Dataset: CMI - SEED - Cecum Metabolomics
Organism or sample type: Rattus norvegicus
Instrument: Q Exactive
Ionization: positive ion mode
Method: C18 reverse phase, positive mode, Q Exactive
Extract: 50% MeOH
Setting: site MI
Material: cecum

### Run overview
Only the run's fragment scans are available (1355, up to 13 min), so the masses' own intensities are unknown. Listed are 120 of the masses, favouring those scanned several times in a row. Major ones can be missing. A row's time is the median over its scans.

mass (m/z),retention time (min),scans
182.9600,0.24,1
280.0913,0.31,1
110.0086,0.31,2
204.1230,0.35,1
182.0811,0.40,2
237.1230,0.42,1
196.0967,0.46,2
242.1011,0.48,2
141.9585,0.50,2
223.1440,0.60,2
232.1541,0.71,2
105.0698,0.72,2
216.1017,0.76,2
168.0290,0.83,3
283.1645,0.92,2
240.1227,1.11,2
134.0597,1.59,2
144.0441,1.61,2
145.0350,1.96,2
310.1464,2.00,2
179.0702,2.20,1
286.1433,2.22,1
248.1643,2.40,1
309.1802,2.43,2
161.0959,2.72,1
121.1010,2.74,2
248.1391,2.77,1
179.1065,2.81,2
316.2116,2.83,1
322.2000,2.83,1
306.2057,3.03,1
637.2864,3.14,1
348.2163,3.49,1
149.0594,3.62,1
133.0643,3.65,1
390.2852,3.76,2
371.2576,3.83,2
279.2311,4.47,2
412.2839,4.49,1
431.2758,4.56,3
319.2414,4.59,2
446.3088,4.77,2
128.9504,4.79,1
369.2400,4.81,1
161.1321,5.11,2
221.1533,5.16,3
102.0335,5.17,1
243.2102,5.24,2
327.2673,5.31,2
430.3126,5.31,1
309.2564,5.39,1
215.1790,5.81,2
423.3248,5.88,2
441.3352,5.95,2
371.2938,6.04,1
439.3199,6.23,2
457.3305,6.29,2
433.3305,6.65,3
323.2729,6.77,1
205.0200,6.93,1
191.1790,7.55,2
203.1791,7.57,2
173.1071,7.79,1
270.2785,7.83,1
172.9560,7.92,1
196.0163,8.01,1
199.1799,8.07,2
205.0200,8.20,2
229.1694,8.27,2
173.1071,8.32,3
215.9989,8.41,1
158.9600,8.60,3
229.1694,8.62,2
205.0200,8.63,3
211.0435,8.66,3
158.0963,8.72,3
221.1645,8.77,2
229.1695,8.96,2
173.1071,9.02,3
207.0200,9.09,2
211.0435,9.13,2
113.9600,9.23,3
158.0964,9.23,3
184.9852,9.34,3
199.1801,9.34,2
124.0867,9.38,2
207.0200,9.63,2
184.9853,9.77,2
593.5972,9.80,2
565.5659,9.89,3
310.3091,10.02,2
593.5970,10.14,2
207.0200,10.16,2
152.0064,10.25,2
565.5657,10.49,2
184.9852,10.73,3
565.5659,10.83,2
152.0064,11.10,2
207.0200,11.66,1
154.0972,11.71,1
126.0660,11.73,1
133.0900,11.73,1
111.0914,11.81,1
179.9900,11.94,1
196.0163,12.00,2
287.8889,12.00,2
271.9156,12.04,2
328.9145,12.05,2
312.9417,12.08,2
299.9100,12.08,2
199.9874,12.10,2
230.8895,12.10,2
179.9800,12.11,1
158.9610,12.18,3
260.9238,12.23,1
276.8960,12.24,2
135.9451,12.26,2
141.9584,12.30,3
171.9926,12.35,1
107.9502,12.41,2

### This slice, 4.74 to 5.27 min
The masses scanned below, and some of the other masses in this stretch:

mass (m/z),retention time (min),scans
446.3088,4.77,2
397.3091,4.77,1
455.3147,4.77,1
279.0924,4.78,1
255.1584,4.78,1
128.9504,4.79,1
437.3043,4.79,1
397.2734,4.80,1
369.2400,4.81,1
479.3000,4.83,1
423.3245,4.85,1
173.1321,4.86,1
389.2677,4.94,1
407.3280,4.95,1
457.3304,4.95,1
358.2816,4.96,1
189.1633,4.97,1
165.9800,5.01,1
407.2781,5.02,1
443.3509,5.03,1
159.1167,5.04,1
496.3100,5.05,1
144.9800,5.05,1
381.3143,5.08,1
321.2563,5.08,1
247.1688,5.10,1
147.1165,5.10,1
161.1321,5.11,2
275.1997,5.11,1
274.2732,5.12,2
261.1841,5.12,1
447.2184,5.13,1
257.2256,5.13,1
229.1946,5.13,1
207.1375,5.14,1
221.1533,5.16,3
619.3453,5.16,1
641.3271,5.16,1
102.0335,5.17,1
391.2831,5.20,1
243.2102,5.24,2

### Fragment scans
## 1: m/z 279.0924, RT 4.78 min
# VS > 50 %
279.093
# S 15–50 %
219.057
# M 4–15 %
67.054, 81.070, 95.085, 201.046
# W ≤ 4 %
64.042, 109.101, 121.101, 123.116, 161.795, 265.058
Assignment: Ion formula C18H16OP+; adduct and structure open.

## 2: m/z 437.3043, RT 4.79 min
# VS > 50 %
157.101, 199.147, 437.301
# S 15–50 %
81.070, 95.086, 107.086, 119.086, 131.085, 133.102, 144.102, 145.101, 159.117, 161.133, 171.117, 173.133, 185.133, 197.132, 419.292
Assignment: Small ions: 173.133 C13H17+, 171.117 C13H15+, 161.133 C12H17+, 159.117 C12H15+, 157.101 C12H13+, 145.101 C11H13+, 144.102 C7H14NO2+, 133.102 C10H13+, 131.085 C10H11+, 119.086 C9H11+, 107.086 C8H11+, 95.086 C7H11+, 81.070 C6H9+.

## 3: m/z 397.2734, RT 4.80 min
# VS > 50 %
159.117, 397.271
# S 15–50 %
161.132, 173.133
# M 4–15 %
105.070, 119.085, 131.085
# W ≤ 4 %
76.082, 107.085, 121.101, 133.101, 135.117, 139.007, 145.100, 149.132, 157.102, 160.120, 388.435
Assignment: Tentative composition C26H37O3+.
Fragment ions:
105.070 C8H9+
119.085 C9H11+
131.085 C10H11+
159.117 C12H15+
161.132 C12H17+
173.133 C13H17+
397.271 C26H37O3+ (precursor)

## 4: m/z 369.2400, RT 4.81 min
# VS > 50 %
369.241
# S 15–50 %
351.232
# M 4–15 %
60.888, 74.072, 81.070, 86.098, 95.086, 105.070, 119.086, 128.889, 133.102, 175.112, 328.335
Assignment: Small ions: 133.102 C10H13+, 119.086 C9H11+, 105.070 C8H9+, 95.086 C7H11+, 81.070 C6H9+, 74.072 C2H8N3+.

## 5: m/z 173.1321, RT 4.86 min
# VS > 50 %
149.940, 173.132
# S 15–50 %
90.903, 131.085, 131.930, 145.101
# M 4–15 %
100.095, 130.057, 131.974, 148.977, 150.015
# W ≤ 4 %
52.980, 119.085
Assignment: Ion formula C13H17+; adduct and structure open. A better scan would help confirm this.

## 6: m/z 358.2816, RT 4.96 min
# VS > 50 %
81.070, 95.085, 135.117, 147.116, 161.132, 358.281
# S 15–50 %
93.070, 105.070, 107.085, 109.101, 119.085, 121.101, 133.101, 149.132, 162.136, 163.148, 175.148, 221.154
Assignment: [M+H-2H2O]+ of C24H40O4; a weak lead is ChenoDeoxyCholic acid, CC(CCC(=O)O)C1CCC2C3C(O)CC4CC(O)CCC4(C)C3CCC12C or something close to it. The selected precursor is its M+1 isotope peak.

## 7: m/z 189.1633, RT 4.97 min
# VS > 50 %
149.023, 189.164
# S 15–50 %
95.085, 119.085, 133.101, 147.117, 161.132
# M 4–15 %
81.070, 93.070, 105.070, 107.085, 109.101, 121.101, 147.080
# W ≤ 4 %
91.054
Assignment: Ion formula C14H21+; adduct and structure open.
Structure candidates for C14H22O [M+H-H2O]+, most likely first:
C=C(C)C1CCC2(C)CCC(O)C=C2C1: 9%
CC1(O)CCC2C=CCC3C(C21)C3(C)C (in silico): 3%
CC1=CC2(C=CC(C)O2)C(C(C)C)CC1: 3%
not listed: 85%
Fragment ions:
81.070 C6H9+
91.054 C7H7+
93.070 C7H9+
95.085 C7H11+
105.070 C8H9+
107.085 C8H11+
109.101 C8H13+
119.085 C9H11+
121.101 C9H13+
133.101 C10H13+
147.117 C11H15+
161.132 C12H17+
189.164 C14H21+ (precursor)

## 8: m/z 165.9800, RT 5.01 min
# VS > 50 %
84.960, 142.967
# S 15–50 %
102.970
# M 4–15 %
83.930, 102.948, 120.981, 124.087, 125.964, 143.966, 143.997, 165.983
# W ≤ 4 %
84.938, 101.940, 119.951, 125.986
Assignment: Reads as inorganic or metal-containing ion.

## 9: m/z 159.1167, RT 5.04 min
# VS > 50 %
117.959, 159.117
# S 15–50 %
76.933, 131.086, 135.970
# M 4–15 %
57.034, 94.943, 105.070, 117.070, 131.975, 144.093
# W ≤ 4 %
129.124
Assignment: Ion formula C12H15+; adduct and structure open. A better scan would help confirm this.

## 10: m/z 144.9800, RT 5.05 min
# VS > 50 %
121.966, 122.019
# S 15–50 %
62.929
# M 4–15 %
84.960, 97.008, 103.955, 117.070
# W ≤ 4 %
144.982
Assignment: Reads as inorganic or metal-containing ion.

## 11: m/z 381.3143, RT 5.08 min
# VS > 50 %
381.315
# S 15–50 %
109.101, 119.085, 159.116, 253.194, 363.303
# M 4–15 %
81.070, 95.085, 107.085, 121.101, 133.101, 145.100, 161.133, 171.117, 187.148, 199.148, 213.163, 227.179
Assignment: Ion formula C27H41O+; adduct and structure open. Class: Steroids and steroid derivatives.
Structure candidates for C27H44O3 [M+H-2H2O]+, most likely first:
Secalciferol, C=C1CCC(O)CC1=CC=C1CCCC2(C)C1CCC2C(C)CCC(O)C(C)(C)O: 35%
C=C1CCC(O)CC1=CC=C1CCCC2(C)C1CCC2C(C)CCCC(C)(O)CO: 5%
not listed: 60%
Fragment ions:
81.070 C6H9+
95.085 C7H11+
107.085 C8H11+
109.101 C8H13+
119.085 C9H11+
121.101 C9H13+
133.101 C10H13+
145.100 C11H13+
159.116 C12H15+
161.133 C12H17+
171.117 C13H15+
187.148 C14H19+
199.148 C15H19+
213.163 C16H21+
227.179 C17H23+
363.303 C27H39+
381.315 C27H41O+ (precursor)

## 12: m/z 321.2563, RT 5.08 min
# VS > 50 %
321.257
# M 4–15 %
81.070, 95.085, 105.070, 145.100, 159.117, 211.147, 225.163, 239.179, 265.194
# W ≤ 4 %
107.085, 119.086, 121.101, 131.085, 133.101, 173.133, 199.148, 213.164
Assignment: Tentative composition C24H33+. A better scan would help confirm this.
Structure candidates for C24H36O2 [M+H-2H2O]+, most likely first:
CC12CCC(O)CC1=CC(O)C1C2CCC2(C)C(C3=CCCC3)CCC12: 26%
CC#CC(C)(O)C1CCC2C3CC=C4CC(O)CCC4(C)C3CCC21C: 5%
CC12CCC(C3=CCCC3)CC1=CC(O)C1C2CCC2(C)C(O)CCC12: 5%
C=CCC1(O)CC2C3CC=C4CC(O)CCC4(C)C3CCC2(C)C1=CC: 3%
not listed: 61%
Fragment ions:
81.070 C6H9+
95.085 C7H11+
105.070 C8H9+
107.085 C8H11+
119.086 C9H11+
121.101 C9H13+
131.085 C10H11+
133.101 C10H13+
145.100 C11H13+
159.117 C12H15+
173.133 C13H17+
199.148 C15H19+
211.147 C16H19+
213.164 C16H21+
225.163 C17H21+
239.179 C18H23+
265.194 C20H25+
321.257 C24H33+ (precursor)

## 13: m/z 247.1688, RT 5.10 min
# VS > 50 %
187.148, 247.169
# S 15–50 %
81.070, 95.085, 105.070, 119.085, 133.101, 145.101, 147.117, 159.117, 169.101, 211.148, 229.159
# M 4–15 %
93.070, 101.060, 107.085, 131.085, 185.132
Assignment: Ion formula C16H23O2+; adduct and structure open.
Fragment ions:
81.070 C6H9+
93.070 C7H9+
95.085 C7H11+
101.060 C5H9O2+
105.070 C8H9+
107.085 C8H11+
119.085 C9H11+
131.085 C10H11+
133.101 C10H13+
145.101 C11H13+
147.117 C11H15+
159.117 C12H15+
169.101 C13H13+
185.132 C14H17+
187.148 C14H19+
211.148 C16H19+
229.159 C16H21O+
247.169 C16H23O2+ (precursor)

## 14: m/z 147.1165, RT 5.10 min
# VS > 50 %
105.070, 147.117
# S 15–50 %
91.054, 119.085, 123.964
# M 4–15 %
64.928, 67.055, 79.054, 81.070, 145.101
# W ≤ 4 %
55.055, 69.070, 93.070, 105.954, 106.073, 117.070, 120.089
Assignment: Ion formula C11H15+; adduct and structure open.
Fragment ions:
55.055 C4H7+
67.055 C5H7+
69.070 C5H9+
79.054 C6H7+
81.070 C6H9+
91.054 C7H7+
93.070 C7H9+
105.070 C8H9+
119.085 C9H11+
147.117 C11H15+ (precursor)

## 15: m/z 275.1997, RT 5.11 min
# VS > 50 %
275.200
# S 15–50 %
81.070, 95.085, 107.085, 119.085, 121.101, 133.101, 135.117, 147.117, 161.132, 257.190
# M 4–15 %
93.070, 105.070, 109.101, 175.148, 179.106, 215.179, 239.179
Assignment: Ion formula C18H27O2+; adduct and structure open.
Fragment ions:
81.070 C6H9+
93.070 C7H9+
95.085 C7H11+
105.070 C8H9+
107.085 C8H11+
109.101 C8H13+
119.085 C9H11+
121.101 C9H13+
133.101 C10H13+
135.117 C10H15+
147.117 C11H15+
161.132 C12H17+
175.148 C13H19+
179.106 C11H15O2+
215.179 C16H23+
239.179 C18H23+
257.190 C18H25O+
275.200 C18H27O2+ (precursor)

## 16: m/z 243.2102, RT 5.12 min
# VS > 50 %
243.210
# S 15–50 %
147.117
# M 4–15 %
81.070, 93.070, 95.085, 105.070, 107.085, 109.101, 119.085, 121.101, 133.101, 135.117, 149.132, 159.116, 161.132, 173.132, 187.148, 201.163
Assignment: Ion formula C18H27+; adduct and structure open.
Fragment ions:
81.070 C6H9+
93.070 C7H9+
95.085 C7H11+
105.070 C8H9+
107.085 C8H11+
109.101 C8H13+
119.085 C9H11+
121.101 C9H13+
133.101 C10H13+
135.117 C10H15+
147.117 C11H15+
149.132 C11H17+
159.116 C12H15+
161.132 C12H17+
173.132 C13H17+
187.148 C14H19+
201.163 C15H21+
243.210 C18H27+ (precursor)

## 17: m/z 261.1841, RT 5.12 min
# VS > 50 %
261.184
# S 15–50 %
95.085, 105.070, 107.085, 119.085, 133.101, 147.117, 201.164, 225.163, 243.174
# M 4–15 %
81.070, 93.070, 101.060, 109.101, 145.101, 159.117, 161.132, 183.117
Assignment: Ion formula C17H25O2+; adduct and structure open.
Fragment ions:
81.070 C6H9+
93.070 C7H9+
95.085 C7H11+
101.060 C5H9O2+
105.070 C8H9+
107.085 C8H11+
109.101 C8H13+
119.085 C9H11+
133.101 C10H13+
145.101 C11H13+
147.117 C11H15+
159.117 C12H15+
161.132 C12H17+
183.117 C14H15+
201.164 C15H21+
225.163 C17H21+
243.174 C17H23O+
261.184 C17H25O2+ (precursor)

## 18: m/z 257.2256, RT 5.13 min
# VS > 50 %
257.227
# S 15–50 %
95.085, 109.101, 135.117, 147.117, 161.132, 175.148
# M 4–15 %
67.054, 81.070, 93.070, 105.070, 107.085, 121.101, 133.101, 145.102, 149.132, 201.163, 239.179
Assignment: Ion formula C19H29+; adduct and structure open. Class: Steroids and steroid derivatives.
Structure candidates, most likely first:
Androstane-3,17-diol, CC12CCC3C(CCC4CC(O)CCC43C)C1CCC2O as [M+H-2H2O]+: 17%
CC12CCCC1C1CC=C3CC(O)CCC3(C)C1CC2 as [M+H-H2O]+: 9%
CC12CCCC=C1CCC1C2CCC2(C)C(O)CCC12 as [M+H-H2O]+: 9%
not listed: 65%
Fragment ions:
67.054 C5H7+
81.070 C6H9+
93.070 C7H9+
95.085 C7H11+
105.070 C8H9+
107.085 C8H11+
109.101 C8H13+
121.101 C9H13+
133.101 C10H13+
135.117 C10H15+
145.102 C11H13+
147.117 C11H15+
149.132 C11H17+
161.132 C12H17+
175.148 C13H19+
201.163 C15H21+
257.227 C19H29+ (precursor)

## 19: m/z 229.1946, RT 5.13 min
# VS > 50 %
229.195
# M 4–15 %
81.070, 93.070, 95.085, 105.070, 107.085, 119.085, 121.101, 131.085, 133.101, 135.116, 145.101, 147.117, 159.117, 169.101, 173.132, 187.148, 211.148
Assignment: Ion formula C17H25+; adduct and structure open.
Fragment ions:
81.070 C6H9+
93.070 C7H9+
95.085 C7H11+
105.070 C8H9+
107.085 C8H11+
119.085 C9H11+
121.101 C9H13+
131.085 C10H11+
133.101 C10H13+
135.116 C10H15+
145.101 C11H13+
147.117 C11H15+
159.117 C12H15+
173.132 C13H17+
187.148 C14H19+
229.195 C17H25+ (precursor)

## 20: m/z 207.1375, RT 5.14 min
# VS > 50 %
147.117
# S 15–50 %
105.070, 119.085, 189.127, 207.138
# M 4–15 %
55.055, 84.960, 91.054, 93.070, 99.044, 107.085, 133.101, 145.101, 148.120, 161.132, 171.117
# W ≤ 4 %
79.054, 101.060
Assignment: Ion formula C13H19O2+; adduct and structure open.
Fragment ions:
55.055 C4H7+
91.054 C7H7+
93.070 C7H9+
99.044 C5H7O2+
105.070 C8H9+
107.085 C8H11+
119.085 C9H11+
133.101 C10H13+
145.101 C11H13+
147.117 C11H15+
161.132 C12H17+
171.117 C13H15+
189.127 C13H17O+
207.138 C13H19O2+ (precursor)

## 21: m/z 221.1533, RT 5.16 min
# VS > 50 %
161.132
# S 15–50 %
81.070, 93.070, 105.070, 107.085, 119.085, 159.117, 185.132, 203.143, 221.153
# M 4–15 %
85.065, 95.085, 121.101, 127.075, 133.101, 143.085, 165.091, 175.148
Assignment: Ion formula C14H21O2+; adduct and structure open.
Fragment ions:
81.070 C6H9+
85.065 C5H9O+
93.070 C7H9+
95.085 C7H11+
105.070 C8H9+
107.085 C8H11+
119.085 C9H11+
121.101 C9H13+
127.075 C7H11O2+
133.101 C10H13+
143.085 C11H11+
159.117 C12H15+
161.132 C12H17+
165.091 C10H13O2+
175.148 C13H19+
185.132 C14H17+
203.143 C14H19O+
221.153 C14H21O2+ (precursor)

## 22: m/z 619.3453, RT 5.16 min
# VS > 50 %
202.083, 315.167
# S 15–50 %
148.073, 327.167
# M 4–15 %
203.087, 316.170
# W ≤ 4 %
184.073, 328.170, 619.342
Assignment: [M+Na]+ of C33H48N4O6, probably Stercobilinogen, CCC1C(=O)NC(Cc2[nH]c(Cc3[nH]c(CC4NC(=O)C(C)C4CC)c(C)c3CCC(=O)O)c(CCC(=O)O)c2C)C1C.
Structure candidates for C33H48N4O6 [M+Na]+, most likely first:
Stercobilinogen, CCC1C(=O)NC(Cc2[nH]c(Cc3[nH]c(CC4NC(=O)C(C)C4CC)c(C)c3CCC(=O)O)c(CCC(=O)O)c2C)C1C: 77%
not listed: 23%
Fragment ions:
148.073 C7H11NNaO+
202.083 C10H13NNaO2+
619.342 C33H48N4NaO6+ (precursor)

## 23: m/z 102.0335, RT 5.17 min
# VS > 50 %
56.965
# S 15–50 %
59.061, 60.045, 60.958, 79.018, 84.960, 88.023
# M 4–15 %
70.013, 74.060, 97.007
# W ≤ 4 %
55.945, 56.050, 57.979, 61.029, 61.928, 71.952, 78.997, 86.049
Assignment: Unknown.

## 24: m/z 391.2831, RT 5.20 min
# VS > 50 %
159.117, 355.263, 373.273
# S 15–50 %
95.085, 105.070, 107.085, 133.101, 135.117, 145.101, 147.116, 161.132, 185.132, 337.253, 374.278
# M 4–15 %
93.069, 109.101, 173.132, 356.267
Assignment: Ion formula C24H39O4+; adduct and structure open. Class: Steroids and steroid derivatives.
Fragment ions:
93.069 C7H9+
95.085 C7H11+
105.070 C8H9+
107.085 C8H11+
109.101 C8H13+
133.101 C10H13+
135.117 C10H15+
145.101 C11H13+
147.116 C11H15+
159.117 C12H15+
161.132 C12H17+
173.132 C13H17+
185.132 C14H17+
337.253 C24H33O+
355.263 C24H35O2+
373.273 C24H37O3+

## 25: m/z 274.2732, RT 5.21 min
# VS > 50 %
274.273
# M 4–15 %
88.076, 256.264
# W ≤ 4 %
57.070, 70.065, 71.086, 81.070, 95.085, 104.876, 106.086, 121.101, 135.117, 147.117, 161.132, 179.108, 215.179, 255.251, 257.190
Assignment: [M+H]+ of C16H35NO2; a weak lead is Lauryldiethanolamine, CCCCCCCCCCCCN(CCO)CCO or something close to it.
Fragment ions:
57.070 C4H9+
70.065 C4H8N+
71.086 C5H11+
81.070 C6H9+
88.076 C4H10NO+
95.085 C7H11+
106.086 C4H12NO2+
121.101 C9H13+
135.117 C10H15+
256.264 C16H34NO+
274.273 C16H36NO2+ (precursor)

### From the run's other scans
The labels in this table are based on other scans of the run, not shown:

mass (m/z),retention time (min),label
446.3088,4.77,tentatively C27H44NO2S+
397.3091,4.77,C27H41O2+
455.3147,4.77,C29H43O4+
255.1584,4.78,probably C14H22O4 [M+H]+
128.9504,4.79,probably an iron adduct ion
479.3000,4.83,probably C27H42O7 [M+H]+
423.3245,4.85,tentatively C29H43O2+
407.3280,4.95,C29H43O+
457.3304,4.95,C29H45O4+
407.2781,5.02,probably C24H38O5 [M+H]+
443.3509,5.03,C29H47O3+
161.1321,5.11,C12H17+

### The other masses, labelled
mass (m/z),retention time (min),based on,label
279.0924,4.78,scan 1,probably C18H16OP+
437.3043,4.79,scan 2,unassigned
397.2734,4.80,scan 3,tentatively C26H37O3+
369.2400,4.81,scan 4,unassigned
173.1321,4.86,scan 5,probably C13H17+
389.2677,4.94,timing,probably [M+H-H2O]+ of the molecule that gives 407.2781 (C24H38O5)
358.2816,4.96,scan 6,perhaps an isotope peak of C24H37O2+
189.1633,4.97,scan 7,C14H21+
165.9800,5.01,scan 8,probably an inorganic or metal-containing ion
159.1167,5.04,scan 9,probably C12H15+
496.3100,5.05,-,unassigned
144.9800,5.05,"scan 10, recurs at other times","probably an inorganic or metal-containing ion (perhaps background, or a peak's tail)"
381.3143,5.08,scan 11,C27H41O+
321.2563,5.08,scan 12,tentatively C24H33+
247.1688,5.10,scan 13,C16H23O2+
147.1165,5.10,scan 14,C11H15+
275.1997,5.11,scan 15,C18H27O2+
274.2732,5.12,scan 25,"tentatively Lauryldiethanolamine or an isomer, C16H35NO2 [M+H]+, usually a lab contaminant"
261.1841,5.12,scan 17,C17H25O2+
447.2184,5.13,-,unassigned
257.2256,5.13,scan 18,C19H29+
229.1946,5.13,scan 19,C17H25+
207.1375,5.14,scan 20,C13H19O2+
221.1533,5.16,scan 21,C14H21O2+
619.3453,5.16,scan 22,"likely Stercobilinogen, C33H48N4O6 [M+Na]+"
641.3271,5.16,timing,probably [M+2Na-H]+ of the molecule that gives 619.3453 (likely Stercobilinogen)
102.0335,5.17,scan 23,unassigned
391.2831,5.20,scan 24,C24H39O4+
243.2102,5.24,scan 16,C18H27+

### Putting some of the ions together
- At 5.02 min, 2 masses probably come from one molecule, C24H38O5: 407.2781 [M+H]+ and 389.2677 [M+H-H2O]+.
- At 5.16 min, 2 masses probably come from one molecule, likely Stercobilinogen (C33H48N4O6): 619.3453 [M+Na]+ and 641.3271 [M+2Na-H]+.